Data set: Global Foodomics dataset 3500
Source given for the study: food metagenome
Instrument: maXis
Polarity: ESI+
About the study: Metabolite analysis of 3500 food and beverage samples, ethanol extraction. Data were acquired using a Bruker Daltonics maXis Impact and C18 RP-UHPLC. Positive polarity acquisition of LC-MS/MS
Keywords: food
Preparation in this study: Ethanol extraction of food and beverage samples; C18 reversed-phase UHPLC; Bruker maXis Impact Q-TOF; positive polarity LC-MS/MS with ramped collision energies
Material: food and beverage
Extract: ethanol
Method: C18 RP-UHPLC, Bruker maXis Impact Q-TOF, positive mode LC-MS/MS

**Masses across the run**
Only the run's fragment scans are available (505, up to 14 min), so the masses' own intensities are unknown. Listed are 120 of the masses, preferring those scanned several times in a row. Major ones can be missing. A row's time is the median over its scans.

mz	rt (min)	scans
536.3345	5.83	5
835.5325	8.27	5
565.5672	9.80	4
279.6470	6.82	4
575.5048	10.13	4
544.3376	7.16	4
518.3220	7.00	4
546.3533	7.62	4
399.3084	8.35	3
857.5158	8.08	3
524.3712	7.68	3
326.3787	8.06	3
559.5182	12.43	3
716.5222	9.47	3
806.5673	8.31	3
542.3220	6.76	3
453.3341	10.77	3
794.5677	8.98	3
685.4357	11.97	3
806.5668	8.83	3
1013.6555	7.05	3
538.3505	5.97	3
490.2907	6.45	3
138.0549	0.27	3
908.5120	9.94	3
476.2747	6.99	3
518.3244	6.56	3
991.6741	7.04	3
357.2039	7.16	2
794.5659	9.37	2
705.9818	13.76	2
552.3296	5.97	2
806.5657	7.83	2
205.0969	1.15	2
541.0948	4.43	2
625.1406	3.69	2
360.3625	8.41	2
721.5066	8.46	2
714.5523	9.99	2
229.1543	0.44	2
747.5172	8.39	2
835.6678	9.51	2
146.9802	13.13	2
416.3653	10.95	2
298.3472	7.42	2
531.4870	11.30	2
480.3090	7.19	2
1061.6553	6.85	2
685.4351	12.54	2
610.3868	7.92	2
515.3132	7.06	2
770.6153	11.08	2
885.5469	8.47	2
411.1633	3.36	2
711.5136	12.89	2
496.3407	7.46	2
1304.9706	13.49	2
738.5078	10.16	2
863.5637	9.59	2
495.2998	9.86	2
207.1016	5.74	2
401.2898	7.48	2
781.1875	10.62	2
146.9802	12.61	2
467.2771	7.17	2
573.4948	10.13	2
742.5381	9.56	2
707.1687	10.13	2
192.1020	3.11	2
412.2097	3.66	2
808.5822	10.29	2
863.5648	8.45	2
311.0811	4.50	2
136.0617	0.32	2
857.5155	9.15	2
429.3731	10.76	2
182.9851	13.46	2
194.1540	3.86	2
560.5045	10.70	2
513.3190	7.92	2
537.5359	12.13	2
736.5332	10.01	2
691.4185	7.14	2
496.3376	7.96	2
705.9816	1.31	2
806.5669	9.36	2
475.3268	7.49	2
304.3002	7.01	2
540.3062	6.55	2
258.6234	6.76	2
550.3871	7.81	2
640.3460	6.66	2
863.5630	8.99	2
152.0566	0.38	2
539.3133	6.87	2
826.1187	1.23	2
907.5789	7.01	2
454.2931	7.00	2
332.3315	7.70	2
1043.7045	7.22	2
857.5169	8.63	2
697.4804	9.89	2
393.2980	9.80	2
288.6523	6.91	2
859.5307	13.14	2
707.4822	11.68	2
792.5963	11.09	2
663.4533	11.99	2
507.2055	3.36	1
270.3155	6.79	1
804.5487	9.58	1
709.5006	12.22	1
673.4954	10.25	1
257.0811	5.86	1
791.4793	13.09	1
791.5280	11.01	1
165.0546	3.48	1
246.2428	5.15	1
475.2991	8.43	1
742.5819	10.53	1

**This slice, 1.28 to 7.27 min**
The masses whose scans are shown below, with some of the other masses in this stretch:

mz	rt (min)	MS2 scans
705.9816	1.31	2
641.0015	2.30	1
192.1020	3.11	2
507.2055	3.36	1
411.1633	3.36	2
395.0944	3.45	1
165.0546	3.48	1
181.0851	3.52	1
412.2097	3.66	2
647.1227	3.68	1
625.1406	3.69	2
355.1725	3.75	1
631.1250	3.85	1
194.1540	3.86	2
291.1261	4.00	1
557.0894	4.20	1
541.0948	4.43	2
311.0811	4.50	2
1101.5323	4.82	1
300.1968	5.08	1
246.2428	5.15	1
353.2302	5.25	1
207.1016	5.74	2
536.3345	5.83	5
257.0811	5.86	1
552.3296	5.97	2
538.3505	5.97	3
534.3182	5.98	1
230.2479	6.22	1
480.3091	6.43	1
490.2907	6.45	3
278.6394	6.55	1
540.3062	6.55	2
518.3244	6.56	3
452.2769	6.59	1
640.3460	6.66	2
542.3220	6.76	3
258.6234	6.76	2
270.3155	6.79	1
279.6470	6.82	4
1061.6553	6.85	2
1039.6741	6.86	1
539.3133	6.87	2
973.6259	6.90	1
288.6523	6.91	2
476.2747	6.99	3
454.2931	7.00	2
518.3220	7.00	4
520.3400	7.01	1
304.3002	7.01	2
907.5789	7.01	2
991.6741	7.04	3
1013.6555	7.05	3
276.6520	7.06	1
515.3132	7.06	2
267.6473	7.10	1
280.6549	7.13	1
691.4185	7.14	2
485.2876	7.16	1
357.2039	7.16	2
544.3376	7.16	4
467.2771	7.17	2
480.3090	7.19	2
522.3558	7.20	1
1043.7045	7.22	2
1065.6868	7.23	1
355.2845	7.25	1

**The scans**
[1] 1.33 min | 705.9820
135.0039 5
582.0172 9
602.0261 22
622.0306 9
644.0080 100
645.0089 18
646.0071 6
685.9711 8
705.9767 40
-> No annotation.

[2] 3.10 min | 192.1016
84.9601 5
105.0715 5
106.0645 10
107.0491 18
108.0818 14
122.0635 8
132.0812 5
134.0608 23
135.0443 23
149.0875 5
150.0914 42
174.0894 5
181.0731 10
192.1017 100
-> Neutral losses: C2H2O to 150.0914, C2H4O2 to 132.0812. Fragments with one fitting formula: 150.0914 C9H12NO+, 132.0812 C9H10N+, 107.0491 C7H7O+, 106.0645 C7H8N+.

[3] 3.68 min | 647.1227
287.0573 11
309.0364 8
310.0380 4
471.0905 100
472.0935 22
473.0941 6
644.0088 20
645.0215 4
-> Likely formula C27H28O17 ([M+Na]+, ion C27H28NaO17+).
Candidates for C27H28O17 [M+Na]+, with the chance of each: Luteolin 4'-glucoside 7-galacturonide, O=C(O)C1OC(Oc2cc(O)c3c(=O)cc(-c4ccc(OC5OC(CO)C(O)C(O)C5O)c(O)c4)oc3c2)C(O)C(O)C1O (0.30) | other (0.70)
Peaks: m/z 471.0905 C21H20NaO11+ | m/z 309.0364 C15H10NaO6+

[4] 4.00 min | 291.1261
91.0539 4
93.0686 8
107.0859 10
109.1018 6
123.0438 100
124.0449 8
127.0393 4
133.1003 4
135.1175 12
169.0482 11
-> Fragments with one fitting formula: 107.0859 C8H11+. Formula candidates: C13H23O5S+ 0.13.

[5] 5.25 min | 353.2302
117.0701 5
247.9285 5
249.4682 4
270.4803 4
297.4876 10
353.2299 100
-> Tentative composition C18H34NaO5+. This scan alone may not settle the call.

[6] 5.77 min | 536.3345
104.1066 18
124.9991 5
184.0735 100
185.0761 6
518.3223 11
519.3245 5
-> Tentatively the lipid LPC 18:2;O (C26H50NO8P, [M+H]+).
Peaks: m/z 518.3223 C26H49NO7P+ (H2O lost) | m/z 184.0735 C5H15NO4P+ | m/z 124.9991 C2H6O4P+ | m/z 104.1066 C5H14NO+

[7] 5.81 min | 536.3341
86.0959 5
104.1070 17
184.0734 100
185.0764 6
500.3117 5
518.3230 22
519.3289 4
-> Likely formula C26H50NO8P ([M+H]+, ion C26H51NO8P+).
Peaks: m/z 518.3230 C26H49NO7P+ (H2O lost) | m/z 500.3117 C26H47NO6P+ (2 H2O lost) | m/z 184.0734 C5H15NO4P+ | m/z 104.1070 C5H14NO+ | m/z 86.0959 C5H12N+

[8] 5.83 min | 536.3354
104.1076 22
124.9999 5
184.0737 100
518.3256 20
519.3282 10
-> Likely formula C26H50NO8P ([M+H]+, ion C26H51NO8P+).
Peaks: m/z 518.3256 C26H49NO7P+ (H2O lost) | m/z 184.0737 C5H15NO4P+ | m/z 124.9999 C2H6O4P+ | m/z 104.1076 C5H14NO+

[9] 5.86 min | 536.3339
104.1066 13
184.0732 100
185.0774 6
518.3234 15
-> Tentatively the lipid LPC 18:2;O (C26H50NO8P, [M+H]+).
Peaks: m/z 518.3234 C26H49NO7P+ (H2O lost) | m/z 184.0732 C5H15NO4P+ | m/z 104.1066 C5H14NO+

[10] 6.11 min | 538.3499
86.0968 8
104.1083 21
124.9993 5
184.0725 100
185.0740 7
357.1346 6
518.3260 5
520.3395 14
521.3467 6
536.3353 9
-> Probably LPC 18:1;O, C26H52NO8P, as [M+H]+.
Peaks: m/z 520.3395 C26H51NO7P+ (H2O lost) | m/z 184.0725 C5H15NO4P+ | m/z 124.9993 C2H6O4P+ | m/z 86.0968 C5H12N+

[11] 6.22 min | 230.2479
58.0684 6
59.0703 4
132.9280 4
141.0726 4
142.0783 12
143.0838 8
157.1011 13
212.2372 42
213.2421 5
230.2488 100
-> Likely formula C14H31NO ([M+H]+, ion C14H32NO+).

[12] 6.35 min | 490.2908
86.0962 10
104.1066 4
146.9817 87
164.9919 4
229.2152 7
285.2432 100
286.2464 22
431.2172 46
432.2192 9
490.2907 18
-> Tentatively the lipid LPC 14:0 (C22H46NO7P, [M+Na]+).
Peaks: m/z 490.2907 C22H46NNaO7P+ precursor | m/z 431.2172 C19H37NaO7P+ (C3H9N lost) | m/z 285.2432 C17H33O3+ | m/z 229.2152 C14H29O2+ | m/z 164.9919 C2H7NaO5P+ | m/z 146.9817 C2H5NaO4P+ | m/z 104.1066 C5H14NO+ | m/z 86.0962 C5H12N+

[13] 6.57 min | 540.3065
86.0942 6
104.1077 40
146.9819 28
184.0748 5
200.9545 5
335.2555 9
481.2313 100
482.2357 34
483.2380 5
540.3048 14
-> Likely formula C26H48NO7P ([M+Na]+, ion C26H48NNaO7P+).
Peaks: m/z 540.3048 C26H48NNaO7P+ precursor | m/z 481.2313 C23H39NaO7P+ (C3H9N lost) | m/z 335.2555 C19H36NaO3+ | m/z 184.0748 C12H10NO+ | m/z 146.9819 C2H5NaO4P+ | m/z 104.1077 C5H14NO+

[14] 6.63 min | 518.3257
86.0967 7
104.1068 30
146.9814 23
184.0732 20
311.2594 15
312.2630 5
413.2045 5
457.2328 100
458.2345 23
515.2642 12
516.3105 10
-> Elutes with scan 13, and the two masses fit one molecule, C26H48NO7P, as [M+Na]+ there and [M+H]+ here. So this ion is probably C26H49NO7P+.

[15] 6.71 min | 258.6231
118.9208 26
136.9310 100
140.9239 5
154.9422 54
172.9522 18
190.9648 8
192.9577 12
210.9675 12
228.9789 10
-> Likely inorganic or metal-containing ion.

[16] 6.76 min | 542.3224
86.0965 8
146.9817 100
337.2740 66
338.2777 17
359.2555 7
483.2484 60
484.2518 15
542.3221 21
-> Likely formula C26H50NO7P ([M+Na]+, ion C26H50NNaO7P+).
Peaks: m/z 542.3221 C26H50NNaO7P+ precursor | m/z 483.2484 C23H41NaO7P+ (C3H9N lost) | m/z 359.2555 C21H36NaO3+ | m/z 337.2740 C21H37O3+ | m/z 146.9817 C2H5NaO4P+ | m/z 86.0965 C5H12N+

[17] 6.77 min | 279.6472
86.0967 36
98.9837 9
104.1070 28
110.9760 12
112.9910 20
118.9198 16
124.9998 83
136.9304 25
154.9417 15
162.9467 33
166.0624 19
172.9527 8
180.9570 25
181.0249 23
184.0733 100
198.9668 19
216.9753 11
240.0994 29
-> Likely inorganic or metal-containing ion. This scan alone may not settle the call.

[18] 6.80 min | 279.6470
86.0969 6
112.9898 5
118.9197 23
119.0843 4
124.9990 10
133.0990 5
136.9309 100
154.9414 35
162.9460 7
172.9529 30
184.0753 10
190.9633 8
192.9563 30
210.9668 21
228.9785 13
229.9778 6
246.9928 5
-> Likely inorganic or metal-containing ion.

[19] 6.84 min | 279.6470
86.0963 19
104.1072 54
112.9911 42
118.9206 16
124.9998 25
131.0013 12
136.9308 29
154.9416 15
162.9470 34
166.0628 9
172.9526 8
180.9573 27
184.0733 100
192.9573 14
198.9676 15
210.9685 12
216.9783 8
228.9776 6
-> Likely inorganic or metal-containing ion. This scan alone may not settle the call.

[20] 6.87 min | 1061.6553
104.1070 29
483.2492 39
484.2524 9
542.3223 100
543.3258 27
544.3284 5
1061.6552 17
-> Tentative composition C52H100N2NaO14P2+. Much of the strong signal is not assigned to this ion.

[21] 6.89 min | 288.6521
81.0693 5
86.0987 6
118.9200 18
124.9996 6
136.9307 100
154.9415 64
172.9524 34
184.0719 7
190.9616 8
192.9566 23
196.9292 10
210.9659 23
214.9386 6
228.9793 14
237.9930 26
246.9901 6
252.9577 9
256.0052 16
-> Likely inorganic or metal-containing ion.

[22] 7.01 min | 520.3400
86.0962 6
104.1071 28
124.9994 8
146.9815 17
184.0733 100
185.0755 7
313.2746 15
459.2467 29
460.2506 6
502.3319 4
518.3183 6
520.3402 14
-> Tentatively the lipid LPC 18:2 (C26H50NO7P, [M+H]+).
Peaks: m/z 520.3402 C26H51NO7P+ precursor | m/z 313.2746 C19H37O3+ | m/z 184.0733 C5H15NO4P+ | m/z 124.9994 C2H6O4P+ | m/z 104.1071 C5H14NO+ | m/z 86.0962 C5H12N+

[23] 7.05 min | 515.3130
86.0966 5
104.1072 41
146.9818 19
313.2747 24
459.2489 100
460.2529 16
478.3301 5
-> Neutral losses: C4H8 to 459.2489. Fragments with one fitting formula: 104.1072 C5H14NO+, 86.0966 C5H12N+. Commonly read as 104.1072 (choline), though other structures fit.

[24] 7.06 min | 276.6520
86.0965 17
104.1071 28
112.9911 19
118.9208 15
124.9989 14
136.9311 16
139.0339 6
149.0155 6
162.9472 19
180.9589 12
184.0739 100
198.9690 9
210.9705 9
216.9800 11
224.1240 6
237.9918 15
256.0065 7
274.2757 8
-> No annotation.

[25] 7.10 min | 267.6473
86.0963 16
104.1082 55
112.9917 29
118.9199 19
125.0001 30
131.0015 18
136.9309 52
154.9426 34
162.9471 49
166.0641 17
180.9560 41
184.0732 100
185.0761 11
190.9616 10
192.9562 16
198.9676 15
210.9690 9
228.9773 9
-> No annotation.

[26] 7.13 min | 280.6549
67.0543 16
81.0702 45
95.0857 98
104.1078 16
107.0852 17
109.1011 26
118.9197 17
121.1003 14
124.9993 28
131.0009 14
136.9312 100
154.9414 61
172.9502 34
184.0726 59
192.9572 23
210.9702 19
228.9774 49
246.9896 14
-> Likely inorganic or metal-containing ion. This scan alone may not settle the call.

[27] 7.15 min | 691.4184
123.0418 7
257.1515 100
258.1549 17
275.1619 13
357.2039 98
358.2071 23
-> Tentative composition C40H60NaO8+.
Peaks: m/z 357.2039 C20H30NaO4+ | m/z 275.1619 C15H24NaO3+ | m/z 257.1515 C15H22NaO2+ | m/z 123.0418 C5H8NaO2+

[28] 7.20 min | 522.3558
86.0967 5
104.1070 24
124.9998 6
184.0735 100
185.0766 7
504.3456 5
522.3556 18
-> LPC 18:1, C26H52NO7P, [M+H]+; lysophosphatidylcholine by its class-specific fragments. Double-bond position and branching are not determined.
Peaks: m/z 522.3556 C26H53NO7P+ precursor | m/z 504.3456 C26H51NO6P+ (H2O lost) | m/z 184.0735 C5H15NO4P+ | m/z 124.9998 C2H6O4P+ | m/z 104.1070 C5H14NO+ | m/z 86.0967 C5H12N+

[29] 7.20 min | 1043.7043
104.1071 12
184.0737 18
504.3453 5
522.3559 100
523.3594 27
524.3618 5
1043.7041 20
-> Comes out with scan 28, and the two masses fit one molecule, C26H52NO7P, as [M+H]+ there and [2M+H]+ here. That would make the ion C52H105N2O14P2+.

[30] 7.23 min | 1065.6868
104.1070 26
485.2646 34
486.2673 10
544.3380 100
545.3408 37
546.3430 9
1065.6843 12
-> Comes out with scan 28, and the two masses fit one molecule, C26H52NO7P, as [M+H]+ there and [2M+Na]+ here. That would make the ion C52H104N2NaO14P2+.

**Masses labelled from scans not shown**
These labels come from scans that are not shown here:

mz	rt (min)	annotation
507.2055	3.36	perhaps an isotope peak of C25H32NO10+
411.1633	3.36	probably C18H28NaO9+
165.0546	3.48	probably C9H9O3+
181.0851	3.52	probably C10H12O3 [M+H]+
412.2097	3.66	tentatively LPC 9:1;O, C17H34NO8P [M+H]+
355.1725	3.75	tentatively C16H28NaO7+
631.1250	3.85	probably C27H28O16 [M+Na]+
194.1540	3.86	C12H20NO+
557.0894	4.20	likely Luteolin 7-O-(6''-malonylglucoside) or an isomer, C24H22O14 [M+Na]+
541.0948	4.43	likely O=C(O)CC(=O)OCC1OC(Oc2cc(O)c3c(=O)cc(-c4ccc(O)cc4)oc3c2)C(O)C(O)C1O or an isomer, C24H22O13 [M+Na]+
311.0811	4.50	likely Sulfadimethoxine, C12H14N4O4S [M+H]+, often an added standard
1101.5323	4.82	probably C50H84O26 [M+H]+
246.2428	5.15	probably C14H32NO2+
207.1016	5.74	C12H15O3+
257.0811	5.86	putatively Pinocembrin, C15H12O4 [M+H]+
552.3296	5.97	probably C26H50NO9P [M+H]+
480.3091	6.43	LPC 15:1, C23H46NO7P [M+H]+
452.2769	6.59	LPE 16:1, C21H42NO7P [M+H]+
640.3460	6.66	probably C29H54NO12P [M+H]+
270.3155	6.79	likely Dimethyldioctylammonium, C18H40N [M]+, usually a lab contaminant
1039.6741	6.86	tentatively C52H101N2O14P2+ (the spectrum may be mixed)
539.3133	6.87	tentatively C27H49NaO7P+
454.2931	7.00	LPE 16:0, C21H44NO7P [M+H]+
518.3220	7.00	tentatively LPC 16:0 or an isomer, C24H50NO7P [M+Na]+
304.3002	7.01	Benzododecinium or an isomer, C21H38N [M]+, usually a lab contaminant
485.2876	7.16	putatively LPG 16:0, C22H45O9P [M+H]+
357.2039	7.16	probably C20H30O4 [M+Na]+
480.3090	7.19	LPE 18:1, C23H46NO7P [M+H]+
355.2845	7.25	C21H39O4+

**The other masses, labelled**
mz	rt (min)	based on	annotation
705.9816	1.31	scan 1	not assigned
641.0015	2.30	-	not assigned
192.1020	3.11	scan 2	not assigned
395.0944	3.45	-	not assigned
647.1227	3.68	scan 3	probably C27H28O17 [M+Na]+
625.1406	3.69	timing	probably [M+H]+ of the molecule that gives 647.1227 (C27H28O17)
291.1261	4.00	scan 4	not assigned
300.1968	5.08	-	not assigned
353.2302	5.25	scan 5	tentatively C18H34NaO5+
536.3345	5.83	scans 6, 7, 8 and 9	tentatively LPC 18:2;O, C26H50NO8P [M+H]+
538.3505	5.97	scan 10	likely LPC 18:1;O, C26H52NO8P [M+H]+
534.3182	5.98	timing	probably [M+H-H2O]+ of the molecule that gives 552.3296 (C26H50NO9P)
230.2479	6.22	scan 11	probably C14H31NO [M+H]+
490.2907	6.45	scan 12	tentatively LPC 14:0, C22H46NO7P [M+Na]+
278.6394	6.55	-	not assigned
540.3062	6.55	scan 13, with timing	probably [M+Na]+ of the molecule that gives 518.3244 (C26H48NO7P)
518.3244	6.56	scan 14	probably C26H48NO7P [M+H]+ (the spectrum may be mixed)
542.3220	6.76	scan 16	probably C26H50NO7P [M+Na]+
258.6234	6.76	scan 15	probably an inorganic or metal-containing ion
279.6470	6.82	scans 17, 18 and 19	probably an inorganic or metal-containing ion
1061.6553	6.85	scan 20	tentatively C52H100N2NaO14P2+ (the spectrum may be mixed)
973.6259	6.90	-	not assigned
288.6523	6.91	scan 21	probably an inorganic or metal-containing ion
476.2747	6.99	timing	probably [M+Na]+ of the molecule that gives 454.2931 (LPE 16:0)
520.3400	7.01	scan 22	tentatively LPC 18:2, C26H50NO7P [M+H]+
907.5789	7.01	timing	probably [2M+H]+ of the molecule that gives 454.2931 (LPE 16:0)
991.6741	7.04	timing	probably [2M+H]+ of the molecule that gives 518.3220 (tentatively LPC 16:0 or an isomer)
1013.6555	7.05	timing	probably [2M+Na]+ of the molecule that gives 518.3220 (tentatively LPC 16:0 or an isomer)
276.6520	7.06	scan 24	not assigned
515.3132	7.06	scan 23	not assigned
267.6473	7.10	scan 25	not assigned
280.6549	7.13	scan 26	probably an inorganic or metal-containing ion
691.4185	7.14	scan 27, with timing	probably [2M+Na]+ of the molecule that gives 357.2039 (C20H30O4)
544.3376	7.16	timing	probably [M+Na]+ of the molecule that gives 522.3558 (LPC 18:1)
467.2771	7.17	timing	probably [M+H-H2O]+ of the molecule that gives 485.2876 (putatively LPG 16:0)
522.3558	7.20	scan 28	LPC 18:1, C26H52NO7P [M+H]+
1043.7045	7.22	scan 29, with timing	probably [2M+H]+ of the molecule that gives 522.3558 (LPC 18:1)
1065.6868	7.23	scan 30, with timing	probably [2M+Na]+ of the molecule that gives 522.3558 (LPC 18:1)

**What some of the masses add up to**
- At 3.68 min, 2 masses probably come from one molecule, C27H28O17: 647.1227 [M+Na]+ and 625.1406 [M+H]+.
- At 5.97 min, 2 masses probably come from one molecule, C26H50NO9P: 552.3296 [M+H]+ and 534.3182 [M+H-H2O]+.
- At 6.56 min, 2 masses probably come from one molecule, C26H48NO7P: 518.3244 [M+H]+ and 540.3062 [M+Na]+.
- At 7.00 min, 3 masses probably come from one molecule, LPE 16:0 (C21H44NO7P): 454.2931 [M+H]+, 476.2747 [M+Na]+ and 907.5789 [2M+H]+.
- At 7.00 min, 3 masses probably come from one molecule, tentatively LPC 16:0 or an isomer (C24H50NO7P): 518.3220 [M+Na]+, 991.6741 [2M+H]+ and 1013.6555 [2M+Na]+.
- At 7.16 min, 2 masses probably come from one molecule, putatively LPG 16:0 (C22H45O9P): 485.2876 [M+H]+ and 467.2771 [M+H-H2O]+.
- At 7.16 min, 2 masses probably come from one molecule, C20H30O4: 357.2039 [M+Na]+ and 691.4185 [2M+Na]+.
- At 7.20 min, 4 masses probably come from one molecule, LPC 18:1 (C26H52NO7P): 522.3558 [M+H]+, 544.3376 [M+Na]+, 1043.7045 [2M+H]+ and 1065.6868 [2M+Na]+.